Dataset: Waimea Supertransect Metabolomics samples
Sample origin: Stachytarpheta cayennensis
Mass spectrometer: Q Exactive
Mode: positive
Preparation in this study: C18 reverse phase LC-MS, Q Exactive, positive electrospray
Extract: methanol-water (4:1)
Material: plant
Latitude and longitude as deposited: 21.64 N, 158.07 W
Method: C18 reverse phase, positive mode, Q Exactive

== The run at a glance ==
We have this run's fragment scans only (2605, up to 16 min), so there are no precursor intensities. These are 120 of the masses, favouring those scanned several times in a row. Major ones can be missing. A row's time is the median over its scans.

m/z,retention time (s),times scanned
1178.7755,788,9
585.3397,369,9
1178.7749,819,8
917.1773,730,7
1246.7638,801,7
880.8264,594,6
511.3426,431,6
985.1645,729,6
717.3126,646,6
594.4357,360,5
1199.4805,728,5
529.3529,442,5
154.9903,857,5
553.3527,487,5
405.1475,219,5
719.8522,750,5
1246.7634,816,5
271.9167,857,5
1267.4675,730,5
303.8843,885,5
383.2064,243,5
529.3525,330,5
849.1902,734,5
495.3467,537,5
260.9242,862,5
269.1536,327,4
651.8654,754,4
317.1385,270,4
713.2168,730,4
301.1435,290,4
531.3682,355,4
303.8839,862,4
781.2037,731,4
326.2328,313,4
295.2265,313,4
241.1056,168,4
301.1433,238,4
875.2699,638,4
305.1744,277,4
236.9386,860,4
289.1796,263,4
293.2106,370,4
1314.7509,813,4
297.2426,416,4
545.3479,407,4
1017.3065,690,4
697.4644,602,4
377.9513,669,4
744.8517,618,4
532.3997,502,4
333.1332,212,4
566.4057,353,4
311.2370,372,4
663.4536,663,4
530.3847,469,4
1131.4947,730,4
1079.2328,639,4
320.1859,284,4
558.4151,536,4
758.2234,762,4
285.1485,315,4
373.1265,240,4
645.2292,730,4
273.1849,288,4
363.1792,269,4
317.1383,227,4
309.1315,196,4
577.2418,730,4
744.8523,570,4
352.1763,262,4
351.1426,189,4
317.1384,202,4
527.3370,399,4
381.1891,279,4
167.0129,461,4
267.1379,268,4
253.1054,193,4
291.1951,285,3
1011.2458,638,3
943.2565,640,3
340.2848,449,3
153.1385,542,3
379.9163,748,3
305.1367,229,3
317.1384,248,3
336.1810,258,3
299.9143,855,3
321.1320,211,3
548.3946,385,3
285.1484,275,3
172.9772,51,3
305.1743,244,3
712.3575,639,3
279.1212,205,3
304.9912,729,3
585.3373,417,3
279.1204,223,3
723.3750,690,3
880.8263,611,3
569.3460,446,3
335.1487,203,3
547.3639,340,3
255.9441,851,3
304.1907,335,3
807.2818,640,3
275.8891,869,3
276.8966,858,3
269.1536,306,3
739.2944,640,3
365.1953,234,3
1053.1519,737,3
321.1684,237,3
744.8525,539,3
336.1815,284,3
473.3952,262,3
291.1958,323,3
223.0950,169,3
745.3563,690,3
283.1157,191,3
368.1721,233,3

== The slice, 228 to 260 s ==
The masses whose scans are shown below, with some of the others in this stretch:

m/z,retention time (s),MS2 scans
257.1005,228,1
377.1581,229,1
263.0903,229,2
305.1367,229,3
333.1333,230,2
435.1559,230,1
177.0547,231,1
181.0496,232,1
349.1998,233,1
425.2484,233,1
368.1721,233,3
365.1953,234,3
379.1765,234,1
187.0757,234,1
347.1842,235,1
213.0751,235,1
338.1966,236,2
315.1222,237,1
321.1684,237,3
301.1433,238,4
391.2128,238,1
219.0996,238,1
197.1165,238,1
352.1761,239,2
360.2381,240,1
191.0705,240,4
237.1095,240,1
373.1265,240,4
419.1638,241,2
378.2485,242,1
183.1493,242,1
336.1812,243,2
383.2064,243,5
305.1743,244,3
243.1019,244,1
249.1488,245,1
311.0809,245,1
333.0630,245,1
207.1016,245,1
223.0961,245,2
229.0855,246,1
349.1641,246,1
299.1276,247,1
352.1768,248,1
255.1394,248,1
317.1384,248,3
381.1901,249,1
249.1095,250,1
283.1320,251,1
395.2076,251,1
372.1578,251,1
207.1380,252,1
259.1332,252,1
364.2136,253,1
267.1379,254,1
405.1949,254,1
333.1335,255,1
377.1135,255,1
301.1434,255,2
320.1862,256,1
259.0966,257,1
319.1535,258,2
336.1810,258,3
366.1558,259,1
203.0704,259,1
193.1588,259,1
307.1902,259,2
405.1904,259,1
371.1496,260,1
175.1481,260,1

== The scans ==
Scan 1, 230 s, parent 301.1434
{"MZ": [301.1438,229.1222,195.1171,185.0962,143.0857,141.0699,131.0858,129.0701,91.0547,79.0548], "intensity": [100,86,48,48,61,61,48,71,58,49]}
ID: Composition C18H21O4+; not identified further.
Annotated peaks: 301.1438: C18H21O4+ precursor | 229.1222: C15H17O2+ | 195.1171: C15H15+ | 185.0962: C13H13O+ | 143.0857: C11H11+ | 141.0699: C11H9+ | 131.0858: C10H11+ | 129.0701: C10H9+ | 91.0547: C7H7+ | 79.0548: C6H7+

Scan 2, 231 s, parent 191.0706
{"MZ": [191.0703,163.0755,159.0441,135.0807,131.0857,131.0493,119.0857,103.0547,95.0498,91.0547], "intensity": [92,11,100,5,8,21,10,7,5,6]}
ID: Composition C11H11O3+; not identified further.
Annotated peaks: 191.0703: C11H11O3+ precursor | 163.0755: C10H11O2+ | 159.0441: C10H7O2+ | 135.0807: C9H11O+ | 131.0493: C9H7O+ | 119.0857: C9H11+ | 103.0547: C8H7+ | 95.0498: C6H7O+ | 91.0547: C7H7+

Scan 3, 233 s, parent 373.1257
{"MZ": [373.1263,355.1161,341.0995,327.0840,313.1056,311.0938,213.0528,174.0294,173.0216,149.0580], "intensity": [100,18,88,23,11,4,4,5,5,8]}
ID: Ion C18H22NaO7+, likely [M+Na]+ of C18H22O7; structure open.
Annotated peaks: 373.1263: C18H22NaO7+ precursor | 355.1161: C18H20NaO6+ | 341.0995: C17H18NaO6+ | 327.0840: C16H16NaO6+ | 313.1056: C16H18NaO5+ | 213.0528: C11H10NaO3+ | 173.0216: C8H6NaO3+ | 149.0580: C7H10NaO2+

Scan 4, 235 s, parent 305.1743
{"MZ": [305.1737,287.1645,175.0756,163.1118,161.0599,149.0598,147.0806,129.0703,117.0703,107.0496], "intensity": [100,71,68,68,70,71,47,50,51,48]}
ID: Composition C18H25O4+; not identified further.
Annotated peaks: 305.1737: C18H25O4+ precursor | 287.1645: C18H23O3+ | 175.0756: C11H11O2+ | 163.1118: C11H15O+ | 161.0599: C10H9O2+ | 149.0598: C9H9O2+ | 147.0806: C10H11O+ | 129.0703: C10H9+ | 117.0703: C9H9+ | 107.0496: C7H7O+

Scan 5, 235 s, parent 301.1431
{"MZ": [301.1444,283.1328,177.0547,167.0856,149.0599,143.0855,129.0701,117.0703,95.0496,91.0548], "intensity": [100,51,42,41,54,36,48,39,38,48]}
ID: Composition C18H21O4+; not identified further.
Annotated peaks: 301.1444: C18H21O4+ precursor | 283.1328: C18H19O3+ | 177.0547: C10H9O3+ | 167.0856: C13H11+ | 149.0599: C9H9O2+ | 143.0855: C11H11+ | 129.0701: C10H9+ | 117.0703: C9H9+ | 95.0496: C6H7O+ | 91.0548: C7H7+

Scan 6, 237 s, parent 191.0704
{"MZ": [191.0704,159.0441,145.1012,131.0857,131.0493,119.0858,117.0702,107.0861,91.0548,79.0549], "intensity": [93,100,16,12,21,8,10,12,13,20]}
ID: Composition C11H11O3+; not identified further.
Annotated peaks: 191.0704: C11H11O3+ precursor | 159.0441: C10H7O2+ | 131.0493: C9H7O+ | 119.0858: C9H11+ | 117.0702: C9H9+ | 107.0861: C8H11+ | 91.0548: C7H7+ | 79.0549: C6H7+

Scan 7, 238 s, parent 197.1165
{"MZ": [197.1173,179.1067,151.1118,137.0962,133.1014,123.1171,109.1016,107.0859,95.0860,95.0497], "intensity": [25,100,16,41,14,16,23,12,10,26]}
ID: Tentatively Loliolide, CC1(C)CC(O)CC2(C)OC(=O)C=C12 (C11H16O3, [M+H]+). Likely class: Benzofurans.
Annotated peaks: 197.1173: C11H17O3+ precursor | 179.1067: C11H15O2+ | 151.1118: C10H15O+ | 137.0962: C9H13O+ | 133.1014: C10H13+ | 123.1171: C9H15+ | 109.1016: C8H13+ | 107.0859: C8H11+ | 95.0860: C7H11+ | 95.0497: C6H7O+
Chance of each structure for C11H16O3 [M+H]+: Loliolide, CC1(C)CC(O)CC2(C)OC(=O)C=C12 0.67 | other 0.33

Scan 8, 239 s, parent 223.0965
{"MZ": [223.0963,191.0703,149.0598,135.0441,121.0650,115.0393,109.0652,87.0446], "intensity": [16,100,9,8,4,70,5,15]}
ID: Composition C12H15O4+; not identified further.
Annotated peaks: 223.0963: C12H15O4+ precursor | 191.0703: C11H11O3+ | 149.0598: C9H9O2+ | 135.0441: C8H7O2+ | 115.0393: C5H7O3+ | 109.0652: C7H9O+ | 87.0446: C4H7O2+

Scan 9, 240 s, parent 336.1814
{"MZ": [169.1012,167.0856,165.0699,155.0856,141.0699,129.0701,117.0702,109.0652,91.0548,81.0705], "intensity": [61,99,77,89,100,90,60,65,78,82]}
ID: Level 3: related to the [M+NH4]+ ion of Perymeniolide, C=C1C(=O)OC2C=C(COC(C)=O)CCC=C(CO)CCC12, with +C (+12.0000 Da). Ion C18H26NO5+, neutral C18H22O5. Treat the relationship as a lead only.
Annotated peaks: 169.1012: C13H13+ | 167.0856: C13H11+ | 165.0699: C13H9+ | 155.0856: C12H11+ | 141.0699: C11H9+ | 129.0701: C10H9+ | 117.0702: C9H9+ | 91.0548: C7H7+ | 81.0705: C6H9+

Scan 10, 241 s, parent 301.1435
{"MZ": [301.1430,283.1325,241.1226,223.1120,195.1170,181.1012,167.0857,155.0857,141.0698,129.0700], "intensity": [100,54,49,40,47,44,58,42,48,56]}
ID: Composition C18H21O4+; not identified further.
Annotated peaks: 301.1430: C18H21O4+ precursor | 283.1325: C18H19O3+ | 241.1226: C16H17O2+ | 223.1120: C16H15O+ | 195.1170: C15H15+ | 181.1012: C14H13+ | 167.0857: C13H11+ | 155.0857: C12H11+ | 141.0698: C11H9+ | 129.0700: C10H9+

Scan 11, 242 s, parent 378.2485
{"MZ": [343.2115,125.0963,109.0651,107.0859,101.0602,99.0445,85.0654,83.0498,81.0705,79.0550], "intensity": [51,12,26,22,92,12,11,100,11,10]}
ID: Ion C18H36NO7+, likely [M+NH4]+ of C18H32O7; structure open.
Annotated peaks: 343.2115: C18H31O6+ | 125.0963: C8H13O+ | 109.0651: C7H9O+ | 107.0859: C8H11+ | 101.0602: C5H9O2+ | 99.0445: C5H7O2+ | 85.0654: C5H9O+ | 83.0498: C5H7O+ | 81.0705: C6H9+ | 79.0550: C6H7+

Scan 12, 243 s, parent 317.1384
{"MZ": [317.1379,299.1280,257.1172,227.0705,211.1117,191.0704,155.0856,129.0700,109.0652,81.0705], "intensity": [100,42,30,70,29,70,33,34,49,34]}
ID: Composition C18H21O5+; not identified further.
Annotated peaks: 317.1379: C18H21O5+ precursor | 299.1280: C18H19O4+ | 257.1172: C16H17O3+ | 227.0705: C14H11O3+ | 211.1117: C15H15O+ | 191.0704: C11H11O3+ | 155.0856: C12H11+ | 129.0700: C10H9+ | 109.0652: C7H9O+ | 81.0705: C6H9+

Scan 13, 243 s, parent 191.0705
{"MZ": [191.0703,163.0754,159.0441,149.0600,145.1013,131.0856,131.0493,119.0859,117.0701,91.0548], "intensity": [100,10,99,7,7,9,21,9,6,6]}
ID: Composition C11H11O3+; not identified further.
Annotated peaks: 191.0703: C11H11O3+ precursor | 163.0754: C10H11O2+ | 159.0441: C10H7O2+ | 149.0600: C9H9O2+ | 131.0493: C9H7O+ | 119.0859: C9H11+ | 117.0701: C9H9+ | 91.0548: C7H7+

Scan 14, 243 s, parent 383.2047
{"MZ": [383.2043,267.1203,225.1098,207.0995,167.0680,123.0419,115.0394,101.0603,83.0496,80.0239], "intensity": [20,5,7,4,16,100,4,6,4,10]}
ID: Best ion formula, uncertain: C18H32NaO7+. The call may need more than this one scan.
Annotated peaks: 383.2043: C18H32NaO7+ precursor | 267.1203: C12H20NaO5+ | 225.1098: C10H18NaO4+ | 167.0680: C7H12NaO3+ | 123.0419: C5H8NaO2+ | 115.0394: C5H7O3+ | 101.0603: C5H9O2+ | 83.0496: C5H7O+
Chance of each structure for C18H32O7 [M+Na]+: Tributyl citrate, CCCCOC(=O)CC(O)(CC(=O)OCCCC)C(=O)OCCCC 0.32 | tris(2-methylpropyl) 2-hydroxypropane-1,2,3-tricarboxylate, CC(C)COC(=O)CC(O)(CC(=O)OCC(C)C)C(=O)OCC(C)C 0.05 | dibutyl 2-(1-butylperoxyethenyl)-2-hydroxybutanedioate, C=C(OOCCCC)C(O)(CC(=O)OCCCC)C(=O)OCCCC 0.05 | other 0.58

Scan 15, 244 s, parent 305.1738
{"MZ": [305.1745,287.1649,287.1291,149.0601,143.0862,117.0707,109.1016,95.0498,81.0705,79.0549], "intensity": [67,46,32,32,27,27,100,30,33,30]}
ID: Composition C18H25O4+; not identified further.
Annotated peaks: 305.1745: C18H25O4+ precursor | 287.1649: C18H23O3+ | 149.0601: C9H9O2+ | 143.0862: C11H11+ | 117.0707: C9H9+ | 109.1016: C8H13+ | 95.0498: C6H7O+ | 81.0705: C6H9+ | 79.0549: C6H7+
Chance of each structure for C18H24O4 [M+H]+: Estetrol, CC12CCC3c4ccc(O)cc4CCC3C1C(O)C(O)C2O 0.14 | other 0.86

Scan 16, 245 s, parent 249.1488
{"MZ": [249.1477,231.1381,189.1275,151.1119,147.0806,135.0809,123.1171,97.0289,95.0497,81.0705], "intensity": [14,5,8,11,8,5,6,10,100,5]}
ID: Composition C15H21O3+; not identified further.
Annotated peaks: 249.1477: C15H21O3+ precursor | 231.1381: C15H19O2+ | 189.1275: C13H17O+ | 151.1119: C10H15O+ | 147.0806: C10H11O+ | 135.0809: C9H11O+ | 123.1171: C9H15+ | 97.0289: C5H5O2+ | 95.0497: C6H7O+ | 81.0705: C6H9+

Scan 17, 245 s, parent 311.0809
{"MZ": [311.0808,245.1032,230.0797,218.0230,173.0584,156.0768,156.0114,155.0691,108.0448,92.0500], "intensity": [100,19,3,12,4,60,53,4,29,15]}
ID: [M+H]+, C12H14N4O4S, COc1cc(NS(=O)(=O)c2ccc(N)cc2)nc(OC)n1, Sulfadimethoxine [level 2].
Annotated peaks: 311.0808: C12H15N4O4S+ precursor | 245.1032: C12H13N4O2+ | 218.0230: C6H8N3O4S+ (piece *S(=O)(=O)Nc1cc(OC)nc(OC)n1) | 156.0768: C6H10N3O2+ (piece *Nc1cc(OC)nc(OC)n1) | 156.0114: C6H6NO2S+ (piece *S(=O)(=O)c1ccc(N)cc1) | 108.0448: C6H6NO+ | 92.0500: C6H6N+ (piece *c1ccc(N)cc1)

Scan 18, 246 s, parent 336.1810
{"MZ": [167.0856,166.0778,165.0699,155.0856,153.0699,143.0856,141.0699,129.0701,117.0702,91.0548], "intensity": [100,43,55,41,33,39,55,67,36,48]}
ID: Best ion formula, uncertain: C18H26NO5+.
Annotated peaks: 167.0856: C13H11+ | 166.0778: C13H10+• | 165.0699: C13H9+ | 155.0856: C12H11+ | 153.0699: C12H9+ | 143.0856: C11H11+ | 141.0699: C11H9+ | 129.0701: C10H9+ | 117.0702: C9H9+ | 91.0548: C7H7+

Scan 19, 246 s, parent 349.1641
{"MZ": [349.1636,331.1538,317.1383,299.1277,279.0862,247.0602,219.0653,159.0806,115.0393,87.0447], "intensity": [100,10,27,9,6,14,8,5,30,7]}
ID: Composition C19H25O6+; not identified further.
Annotated peaks: 349.1636: C19H25O6+ precursor | 331.1538: C19H23O5+ | 317.1383: C18H21O5+ | 299.1277: C18H19O4+ | 279.0862: C14H15O6+ | 247.0602: C13H11O5+ | 219.0653: C12H11O4+ | 159.0806: C11H11O+ | 115.0393: C5H7O3+ | 87.0447: C4H7O2+

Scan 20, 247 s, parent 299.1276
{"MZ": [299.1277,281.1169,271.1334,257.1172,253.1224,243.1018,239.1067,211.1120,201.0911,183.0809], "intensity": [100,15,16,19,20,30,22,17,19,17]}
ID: Composition C18H19O4+; not identified further.
Annotated peaks: 299.1277: C18H19O4+ precursor | 281.1169: C18H17O3+ | 271.1334: C17H19O3+ | 257.1172: C16H17O3+ | 253.1224: C17H17O2+ | 243.1018: C15H15O3+ | 239.1067: C16H15O2+ | 211.1120: C15H15O+ | 201.0911: C13H13O2+ | 183.0809: C13H11O+

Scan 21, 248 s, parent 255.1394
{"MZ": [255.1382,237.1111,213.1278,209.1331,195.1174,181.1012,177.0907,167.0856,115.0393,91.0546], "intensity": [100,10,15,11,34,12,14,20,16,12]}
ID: Small ions: 91.0546 C7H7+. Commonly read as 91.0546 (benzyl or tropylium), though other structures fit. Formula: undetermined. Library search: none.

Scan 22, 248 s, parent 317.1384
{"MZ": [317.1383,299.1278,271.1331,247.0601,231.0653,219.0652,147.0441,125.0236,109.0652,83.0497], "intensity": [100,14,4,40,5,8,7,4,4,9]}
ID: Composition C18H21O5+; not identified further.
Annotated peaks: 317.1383: C18H21O5+ precursor | 299.1278: C18H19O4+ | 271.1331: C17H19O3+ | 247.0601: C13H11O5+ | 231.0653: C13H11O4+ | 219.0652: C12H11O4+ | 147.0441: C9H7O2+ | 125.0236: C6H5O3+ | 109.0652: C7H9O+ | 83.0497: C5H7O+

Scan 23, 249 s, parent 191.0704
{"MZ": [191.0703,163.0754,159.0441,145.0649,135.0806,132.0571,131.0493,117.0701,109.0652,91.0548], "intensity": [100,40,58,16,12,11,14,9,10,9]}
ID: Composition C11H11O3+; not identified further.
Annotated peaks: 191.0703: C11H11O3+ precursor | 163.0754: C10H11O2+ | 159.0441: C10H7O2+ | 145.0649: C10H9O+ | 135.0806: C9H11O+ | 132.0571: C9H8O+• | 131.0493: C9H7O+ | 117.0701: C9H9+ | 109.0652: C7H9O+ | 91.0548: C7H7+

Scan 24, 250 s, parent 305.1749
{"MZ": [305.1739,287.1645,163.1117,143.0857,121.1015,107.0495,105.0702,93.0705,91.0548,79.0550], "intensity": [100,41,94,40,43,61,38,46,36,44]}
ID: Composition C18H25O4+; not identified further.
Annotated peaks: 305.1739: C18H25O4+ precursor | 287.1645: C18H23O3+ | 163.1117: C11H15O+ | 143.0857: C11H11+ | 121.1015: C9H13+ | 107.0495: C7H7O+ | 105.0702: C8H9+ | 93.0705: C7H9+ | 91.0548: C7H7+ | 79.0550: C6H7+

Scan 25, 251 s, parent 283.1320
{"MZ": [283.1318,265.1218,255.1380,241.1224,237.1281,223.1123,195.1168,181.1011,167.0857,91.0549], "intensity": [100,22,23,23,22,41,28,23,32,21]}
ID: Composition C18H19O3+; not identified further.
Annotated peaks: 283.1318: C18H19O3+ precursor | 265.1218: C18H17O2+ | 255.1380: C17H19O2+ | 241.1224: C16H17O2+ | 237.1281: C17H17O+ | 223.1123: C16H15O+ | 195.1168: C15H15+ | 181.1011: C14H13+ | 167.0857: C13H11+ | 91.0549: C7H7+

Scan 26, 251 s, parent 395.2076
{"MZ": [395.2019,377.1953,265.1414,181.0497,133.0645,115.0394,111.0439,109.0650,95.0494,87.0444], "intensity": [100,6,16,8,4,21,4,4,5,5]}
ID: Small ions: 115.0394 C5H7O3+, 109.0650 C7H9O+, 95.0494 C6H7O+, 87.0444 C4H7O2+. Formula: undetermined. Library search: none.

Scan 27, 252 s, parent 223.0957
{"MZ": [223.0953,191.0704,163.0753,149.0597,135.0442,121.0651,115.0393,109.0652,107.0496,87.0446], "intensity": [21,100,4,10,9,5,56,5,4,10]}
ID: Ion C12H15O4+, likely [M+H]+ of C12H14O4; structure open.
Annotated peaks: 223.0953: C12H15O4+ precursor | 191.0704: C11H11O3+ | 149.0597: C9H9O2+ | 135.0442: C8H7O2+ | 121.0651: C8H9O+ | 115.0393: C5H7O3+ | 109.0652: C7H9O+ | 87.0446: C4H7O2+

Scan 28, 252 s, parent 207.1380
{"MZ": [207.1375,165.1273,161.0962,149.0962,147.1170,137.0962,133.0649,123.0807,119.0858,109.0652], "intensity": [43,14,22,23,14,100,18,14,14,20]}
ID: Composition C13H19O2+; not identified further.
Annotated peaks: 207.1375: C13H19O2+ precursor | 165.1273: C11H17O+ | 161.0962: C11H13O+ | 149.0962: C10H13O+ | 147.1170: C11H15+ | 137.0962: C9H13O+ | 133.0649: C9H9O+ | 123.0807: C8H11O+ | 119.0858: C9H11+ | 109.0652: C7H9O+

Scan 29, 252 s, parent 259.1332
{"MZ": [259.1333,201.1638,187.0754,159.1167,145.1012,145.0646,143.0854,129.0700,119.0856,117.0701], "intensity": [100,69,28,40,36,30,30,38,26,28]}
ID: Composition C16H19O3+; not identified further.
Annotated peaks: 259.1333: C16H19O3+ precursor | 187.0754: C12H11O2+ | 159.1167: C12H15+ | 145.1012: C11H13+ | 145.0646: C10H9O+ | 143.0854: C11H11+ | 129.0700: C10H9+ | 119.0856: C9H11+ | 117.0701: C9H9+

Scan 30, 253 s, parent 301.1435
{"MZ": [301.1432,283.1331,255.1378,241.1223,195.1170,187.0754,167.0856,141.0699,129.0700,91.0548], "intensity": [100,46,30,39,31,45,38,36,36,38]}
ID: Composition C18H21O4+; not identified further.
Annotated peaks: 301.1432: C18H21O4+ precursor | 283.1331: C18H19O3+ | 255.1378: C17H19O2+ | 241.1223: C16H17O2+ | 195.1170: C15H15+ | 187.0754: C12H11O2+ | 167.0856: C13H11+ | 141.0699: C11H9+ | 129.0700: C10H9+ | 91.0548: C7H7+

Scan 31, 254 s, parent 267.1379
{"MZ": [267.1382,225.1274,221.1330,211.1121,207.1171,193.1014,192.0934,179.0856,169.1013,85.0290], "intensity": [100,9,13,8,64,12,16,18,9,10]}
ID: Composition C18H19O2+; not identified further.
Annotated peaks: 267.1382: C18H19O2+ precursor | 225.1274: C16H17O+ | 221.1330: C17H17+ | 211.1121: C15H15O+ | 207.1171: C16H15+ | 193.1014: C15H13+ | 192.0934: C15H12+• | 179.0856: C14H11+ | 169.1013: C13H13+ | 85.0290: C4H5O2+

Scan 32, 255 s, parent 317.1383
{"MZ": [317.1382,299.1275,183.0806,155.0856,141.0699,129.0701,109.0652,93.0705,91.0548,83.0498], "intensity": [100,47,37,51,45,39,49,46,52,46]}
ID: Composition C18H21O5+; not identified further.
Annotated peaks: 317.1382: C18H21O5+ precursor | 299.1275: C18H19O4+ | 183.0806: C13H11O+ | 155.0856: C12H11+ | 141.0699: C11H9+ | 129.0701: C10H9+ | 109.0652: C7H9O+ | 93.0705: C7H9+ | 91.0548: C7H7+ | 83.0498: C5H7O+

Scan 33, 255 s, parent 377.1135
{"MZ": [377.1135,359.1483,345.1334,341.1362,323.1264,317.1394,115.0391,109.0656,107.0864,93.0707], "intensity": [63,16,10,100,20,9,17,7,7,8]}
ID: Small ions: 115.0391 C5H7O3+, 109.0656 C7H9O+, 107.0864 C8H11+, 93.0707 C7H9+. Formula: undetermined. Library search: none.

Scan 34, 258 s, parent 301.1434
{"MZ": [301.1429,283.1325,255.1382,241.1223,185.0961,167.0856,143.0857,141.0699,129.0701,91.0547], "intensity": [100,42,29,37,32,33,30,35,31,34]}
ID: Composition C18H21O4+; not identified further.
Annotated peaks: 301.1429: C18H21O4+ precursor | 283.1325: C18H19O3+ | 255.1382: C17H19O2+ | 241.1223: C16H17O2+ | 185.0961: C13H13O+ | 167.0856: C13H11+ | 143.0857: C11H11+ | 141.0699: C11H9+ | 129.0701: C10H9+ | 91.0547: C7H7+

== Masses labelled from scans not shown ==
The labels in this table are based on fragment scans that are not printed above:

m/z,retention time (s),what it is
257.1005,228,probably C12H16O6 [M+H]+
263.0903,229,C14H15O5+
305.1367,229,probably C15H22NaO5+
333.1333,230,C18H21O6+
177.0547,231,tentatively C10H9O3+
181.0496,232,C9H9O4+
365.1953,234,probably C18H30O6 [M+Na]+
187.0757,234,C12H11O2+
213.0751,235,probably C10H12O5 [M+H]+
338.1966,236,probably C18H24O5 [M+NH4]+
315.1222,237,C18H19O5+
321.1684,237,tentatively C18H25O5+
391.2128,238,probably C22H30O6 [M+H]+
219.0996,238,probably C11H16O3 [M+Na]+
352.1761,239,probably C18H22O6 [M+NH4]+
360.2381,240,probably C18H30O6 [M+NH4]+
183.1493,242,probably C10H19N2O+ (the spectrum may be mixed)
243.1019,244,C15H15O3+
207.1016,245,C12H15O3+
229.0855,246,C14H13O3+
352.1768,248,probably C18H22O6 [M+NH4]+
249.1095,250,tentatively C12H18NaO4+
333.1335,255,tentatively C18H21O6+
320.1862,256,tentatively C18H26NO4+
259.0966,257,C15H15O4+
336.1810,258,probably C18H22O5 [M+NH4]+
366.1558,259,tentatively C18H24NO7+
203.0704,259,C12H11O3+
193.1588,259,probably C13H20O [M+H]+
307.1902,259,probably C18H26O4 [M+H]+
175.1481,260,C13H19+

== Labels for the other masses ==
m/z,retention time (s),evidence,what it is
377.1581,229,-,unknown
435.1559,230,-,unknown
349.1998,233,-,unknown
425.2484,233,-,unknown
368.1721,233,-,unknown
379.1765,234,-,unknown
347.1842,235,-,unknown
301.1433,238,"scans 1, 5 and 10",C18H21O4+
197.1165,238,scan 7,"tentatively Loliolide, C11H16O3 [M+H]+"
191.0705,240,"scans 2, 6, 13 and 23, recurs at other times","C11H11O3+ (perhaps background, or a peak's tail)"
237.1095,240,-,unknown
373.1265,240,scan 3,probably C18H22O7 [M+Na]+
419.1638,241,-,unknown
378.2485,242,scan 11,probably C18H32O7 [M+NH4]+
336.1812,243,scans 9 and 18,probably C18H22O5 [M+NH4]+
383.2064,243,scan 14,tentatively C18H32NaO7+
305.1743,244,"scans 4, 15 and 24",C18H25O4+
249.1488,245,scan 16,C15H21O3+
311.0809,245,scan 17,"putatively Sulfadimethoxine, C12H14N4O4S [M+H]+, often an added standard"
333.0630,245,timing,"probably [M+Na]+ of the molecule that gives 311.0809 (putatively Sulfadimethoxine), often an added standard"
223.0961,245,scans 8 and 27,probably C12H14O4 [M+H]+
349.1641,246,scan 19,C19H25O6+
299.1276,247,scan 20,C18H19O4+
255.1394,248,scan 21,unknown
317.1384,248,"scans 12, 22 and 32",C18H21O5+
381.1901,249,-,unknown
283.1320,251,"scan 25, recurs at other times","C18H19O3+ (perhaps background, or a peak's tail)"
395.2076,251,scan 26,unknown
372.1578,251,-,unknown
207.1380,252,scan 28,C13H19O2+
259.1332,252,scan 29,C16H19O3+
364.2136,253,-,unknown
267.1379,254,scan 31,C18H19O2+
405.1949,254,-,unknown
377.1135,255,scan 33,unknown
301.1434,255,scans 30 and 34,C18H21O4+
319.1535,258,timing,probably [M+H]+ of the molecule that gives 336.1810 (C18H22O5)
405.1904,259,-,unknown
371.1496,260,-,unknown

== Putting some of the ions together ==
- At 245 s, 2 masses probably come from one molecule, putatively Sulfadimethoxine (C12H14N4O4S), often an added standard: 311.0809 [M+H]+ and 333.0630 [M+Na]+.
- At 258 s, 2 masses probably come from one molecule, C18H22O5: 336.1810 [M+NH4]+ and 319.1535 [M+H]+.